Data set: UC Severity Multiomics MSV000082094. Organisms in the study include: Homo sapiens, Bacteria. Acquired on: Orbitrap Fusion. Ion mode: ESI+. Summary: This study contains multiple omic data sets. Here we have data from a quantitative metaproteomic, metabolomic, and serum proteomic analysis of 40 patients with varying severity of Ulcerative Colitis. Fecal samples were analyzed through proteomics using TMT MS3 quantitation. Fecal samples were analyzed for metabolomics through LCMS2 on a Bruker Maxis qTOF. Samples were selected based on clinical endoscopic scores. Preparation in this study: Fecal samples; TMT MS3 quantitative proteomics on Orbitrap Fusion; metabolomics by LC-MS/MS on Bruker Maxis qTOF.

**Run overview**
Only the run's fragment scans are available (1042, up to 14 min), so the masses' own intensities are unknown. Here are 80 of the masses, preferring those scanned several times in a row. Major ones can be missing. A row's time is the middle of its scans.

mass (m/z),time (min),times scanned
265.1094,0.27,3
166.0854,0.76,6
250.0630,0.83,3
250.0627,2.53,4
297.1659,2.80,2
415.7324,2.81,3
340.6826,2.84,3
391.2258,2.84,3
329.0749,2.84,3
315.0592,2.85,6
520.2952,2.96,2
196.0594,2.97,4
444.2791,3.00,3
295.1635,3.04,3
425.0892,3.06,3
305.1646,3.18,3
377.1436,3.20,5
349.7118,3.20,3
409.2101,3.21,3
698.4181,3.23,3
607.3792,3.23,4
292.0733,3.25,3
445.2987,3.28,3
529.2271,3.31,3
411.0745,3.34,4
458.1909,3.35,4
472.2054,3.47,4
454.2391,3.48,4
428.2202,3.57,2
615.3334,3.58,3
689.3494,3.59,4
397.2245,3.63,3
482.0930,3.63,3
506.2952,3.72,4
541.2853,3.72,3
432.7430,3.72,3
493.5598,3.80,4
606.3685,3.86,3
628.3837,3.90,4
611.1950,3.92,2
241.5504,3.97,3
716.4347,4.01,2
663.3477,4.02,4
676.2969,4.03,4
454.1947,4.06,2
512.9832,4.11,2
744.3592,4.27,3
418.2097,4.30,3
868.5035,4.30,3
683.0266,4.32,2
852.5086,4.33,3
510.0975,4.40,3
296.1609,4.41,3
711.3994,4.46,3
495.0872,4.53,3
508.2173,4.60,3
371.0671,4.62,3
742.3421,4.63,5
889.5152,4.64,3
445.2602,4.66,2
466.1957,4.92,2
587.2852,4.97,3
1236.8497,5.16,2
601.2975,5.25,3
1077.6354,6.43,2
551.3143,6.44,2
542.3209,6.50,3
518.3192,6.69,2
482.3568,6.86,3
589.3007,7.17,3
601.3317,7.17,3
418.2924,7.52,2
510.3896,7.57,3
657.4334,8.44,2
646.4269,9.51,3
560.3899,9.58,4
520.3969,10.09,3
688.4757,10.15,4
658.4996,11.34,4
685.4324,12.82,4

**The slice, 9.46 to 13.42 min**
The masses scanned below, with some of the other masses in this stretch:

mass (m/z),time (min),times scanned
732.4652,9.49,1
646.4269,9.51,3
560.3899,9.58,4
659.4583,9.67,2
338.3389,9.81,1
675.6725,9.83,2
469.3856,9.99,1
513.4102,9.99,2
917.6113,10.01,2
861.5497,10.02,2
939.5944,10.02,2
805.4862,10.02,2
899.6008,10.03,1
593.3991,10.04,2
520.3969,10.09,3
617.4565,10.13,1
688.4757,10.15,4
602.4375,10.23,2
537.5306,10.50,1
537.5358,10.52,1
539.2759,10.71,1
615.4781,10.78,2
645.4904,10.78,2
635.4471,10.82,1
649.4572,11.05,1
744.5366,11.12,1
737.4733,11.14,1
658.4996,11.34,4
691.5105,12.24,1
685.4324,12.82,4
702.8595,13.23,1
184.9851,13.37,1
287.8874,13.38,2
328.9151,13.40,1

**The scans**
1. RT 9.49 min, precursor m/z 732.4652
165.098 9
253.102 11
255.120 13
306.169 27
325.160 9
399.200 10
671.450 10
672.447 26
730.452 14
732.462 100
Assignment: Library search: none. Formula: undetermined. Neutral losses: C2H4O2 to 672.447.

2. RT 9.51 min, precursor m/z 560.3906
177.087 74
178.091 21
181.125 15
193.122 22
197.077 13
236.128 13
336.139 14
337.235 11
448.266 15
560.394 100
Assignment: Likely formula C31H55NO6 ([M+Na]+, ion C31H55NNaO6+). This scan alone may not settle the call.
Peaks: m/z 560.394 precursor | m/z 448.266 C23H39NNaO6+ | m/z 336.139 C15H23NNaO6+ | m/z 236.128 C13H18NO3+ | m/z 197.077 C8H14NaO4+ | m/z 193.122 C12H17O2+ | m/z 177.087 C9H14NaO2+

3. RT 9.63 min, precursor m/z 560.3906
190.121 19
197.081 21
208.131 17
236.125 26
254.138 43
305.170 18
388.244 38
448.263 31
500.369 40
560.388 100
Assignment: Likely formula C31H55NO6 ([M+Na]+, ion C31H55NNaO6+).
Peaks: m/z 560.388 precursor | m/z 500.369 C29H51NNaO4+ loss of C2H4O2 | m/z 448.263 C23H39NNaO6+ | m/z 388.244 C21H35NNaO4+ | m/z 305.170 C16H26NaO4+ | m/z 254.138 C13H20NO4+ | m/z 236.125 C11H19NNaO3+ | m/z 208.131 C10H19NNaO2+ | m/z 197.081 C10H13O4+ | m/z 190.121 C12H16NO+

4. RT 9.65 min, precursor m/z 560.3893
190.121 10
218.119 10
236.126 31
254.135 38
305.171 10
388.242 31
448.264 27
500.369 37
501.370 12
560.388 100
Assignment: Ion formula probably C31H55NNaO6+. Another ion of the same compound would help confirm this.
Peaks: m/z 560.388 precursor | m/z 500.369 C29H51NNaO4+ loss of C2H4O2 | m/z 448.264 C23H39NNaO6+ | m/z 388.242 C21H35NNaO4+ | m/z 305.171 C16H26NaO4+ | m/z 254.135 C11H21NNaO4+

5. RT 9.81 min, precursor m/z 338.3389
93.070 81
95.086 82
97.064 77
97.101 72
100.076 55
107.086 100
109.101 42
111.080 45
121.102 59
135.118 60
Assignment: [M+H]+ of C22H43NO. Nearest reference: FA 22:1 amide; the fit is partial.
Peaks: m/z 111.080 C7H11O+ | m/z 109.101 C8H13+ | m/z 107.086 C8H11+ | m/z 100.076 C5H10NO+ | m/z 97.101 C7H13+ | m/z 95.086 C7H11+

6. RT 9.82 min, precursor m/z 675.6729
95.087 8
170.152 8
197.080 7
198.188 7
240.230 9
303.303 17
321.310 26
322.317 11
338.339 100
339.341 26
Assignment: Elutes with scan 5, and the two masses fit one molecule, C22H43NO, as [M+H]+ there and [2M+H]+ here. The ion is then C44H87N2O2+.
Peaks: m/z 338.339 C22H44NO+ | m/z 303.303 C22H39+ | m/z 240.230 C15H30NO+ | m/z 170.152 C10H20NO+

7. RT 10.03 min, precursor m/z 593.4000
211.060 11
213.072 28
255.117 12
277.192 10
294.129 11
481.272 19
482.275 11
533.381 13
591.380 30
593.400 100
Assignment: Ion formula probably C32H58NaO8+. This scan alone may not settle the call.

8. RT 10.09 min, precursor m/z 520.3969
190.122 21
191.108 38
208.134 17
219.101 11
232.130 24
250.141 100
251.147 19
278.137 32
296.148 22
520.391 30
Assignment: Ion formula probably C31H54NO5+. This scan alone may not settle the call.
Peaks: m/z 296.148 C15H22NO5+ | m/z 278.137 C15H20NO4+ | m/z 219.101 C13H15O3+ | m/z 208.134 C12H18NO2+ | m/z 191.108 C12H15O2+ | m/z 190.122 C12H16NO+

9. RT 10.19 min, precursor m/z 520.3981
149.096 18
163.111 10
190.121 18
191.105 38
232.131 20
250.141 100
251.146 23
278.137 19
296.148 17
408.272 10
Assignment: Ion formula probably C31H54NO5+. This scan alone may not settle the call.
Peaks: m/z 408.272 C23H38NO5+ | m/z 296.148 C15H22NO5+ | m/z 278.137 C15H20NO4+ | m/z 250.141 C14H20NO3+ | m/z 232.131 C14H18NO2+ | m/z 191.105 C12H15O2+ | m/z 190.121 C12H16NO+ | m/z 163.111 C11H15O+ | m/z 149.096 C10H13O+

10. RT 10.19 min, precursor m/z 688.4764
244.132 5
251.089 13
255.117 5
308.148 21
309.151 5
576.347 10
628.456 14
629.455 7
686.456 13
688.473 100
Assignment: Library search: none. Formula: undetermined. Neutral losses: C2H4O2 to 628.456.

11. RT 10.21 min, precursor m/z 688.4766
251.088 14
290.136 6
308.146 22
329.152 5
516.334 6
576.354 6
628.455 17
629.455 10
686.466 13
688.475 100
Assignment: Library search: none. Formula: undetermined. Neutral losses: C2H4O2 to 628.455.

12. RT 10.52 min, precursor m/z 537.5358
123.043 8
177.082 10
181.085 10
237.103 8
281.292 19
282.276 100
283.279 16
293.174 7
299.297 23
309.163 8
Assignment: Ion formula probably C34H69N2O2+. This scan alone may not settle the call. Some main peaks are unassigned, so the spectrum may be mixed.

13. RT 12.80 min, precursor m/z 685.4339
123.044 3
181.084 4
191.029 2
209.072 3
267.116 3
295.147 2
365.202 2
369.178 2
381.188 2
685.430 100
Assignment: Ion formula probably C42H63NaO4P+. Another ion of the same compound would help confirm this.

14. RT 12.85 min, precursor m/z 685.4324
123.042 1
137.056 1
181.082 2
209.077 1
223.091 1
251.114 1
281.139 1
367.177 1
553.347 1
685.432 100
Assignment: Ion formula probably C42H63NaO4P+. Another ion of the same compound would help confirm this.

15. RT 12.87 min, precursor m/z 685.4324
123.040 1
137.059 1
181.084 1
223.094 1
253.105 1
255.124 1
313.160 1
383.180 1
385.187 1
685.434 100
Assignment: Ion formula probably C42H63NaO4P+. Another ion of the same compound would help confirm this.

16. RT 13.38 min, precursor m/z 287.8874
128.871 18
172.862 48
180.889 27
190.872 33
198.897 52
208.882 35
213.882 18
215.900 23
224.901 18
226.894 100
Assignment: Reads as inorganic or metal-containing ion. This scan alone may not settle the call.

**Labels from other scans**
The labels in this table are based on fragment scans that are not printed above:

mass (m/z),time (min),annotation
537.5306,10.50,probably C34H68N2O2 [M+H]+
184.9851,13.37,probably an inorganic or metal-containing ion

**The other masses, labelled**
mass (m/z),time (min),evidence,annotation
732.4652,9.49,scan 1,unknown
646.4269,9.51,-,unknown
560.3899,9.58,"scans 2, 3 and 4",probably C31H55NO6 [M+Na]+
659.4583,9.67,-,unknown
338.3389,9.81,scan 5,"tentatively FA 22:1 amide or an isomer, C22H43NO [M+H]+, usually a lab contaminant"
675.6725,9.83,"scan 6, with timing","probably [2M+H]+ of the molecule that gives 338.3389 (tentatively FA 22:1 amide or an isomer), usually a lab contaminant"
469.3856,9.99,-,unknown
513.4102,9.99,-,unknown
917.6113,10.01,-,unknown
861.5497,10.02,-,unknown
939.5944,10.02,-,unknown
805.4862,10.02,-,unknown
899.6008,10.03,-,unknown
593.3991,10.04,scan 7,tentatively C32H58NaO8+
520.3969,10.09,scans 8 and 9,tentatively C31H54NO5+
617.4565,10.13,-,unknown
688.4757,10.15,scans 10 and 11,unknown
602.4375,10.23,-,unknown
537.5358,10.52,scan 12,tentatively C34H69N2O2+ (the spectrum may be mixed)
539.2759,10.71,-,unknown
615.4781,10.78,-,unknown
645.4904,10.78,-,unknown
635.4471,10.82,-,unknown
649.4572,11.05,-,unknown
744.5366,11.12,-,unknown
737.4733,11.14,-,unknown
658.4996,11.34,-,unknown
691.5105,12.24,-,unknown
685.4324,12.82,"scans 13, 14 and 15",tentatively C42H63NaO4P+
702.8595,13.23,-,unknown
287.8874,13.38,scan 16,probably an inorganic or metal-containing ion
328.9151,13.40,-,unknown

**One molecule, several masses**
- At 9.81 min, 2 masses probably come from one molecule, tentatively FA 22:1 amide or an isomer (C22H43NO), usually a lab contaminant: 338.3389 [M+H]+ and 675.6725 [2M+H]+.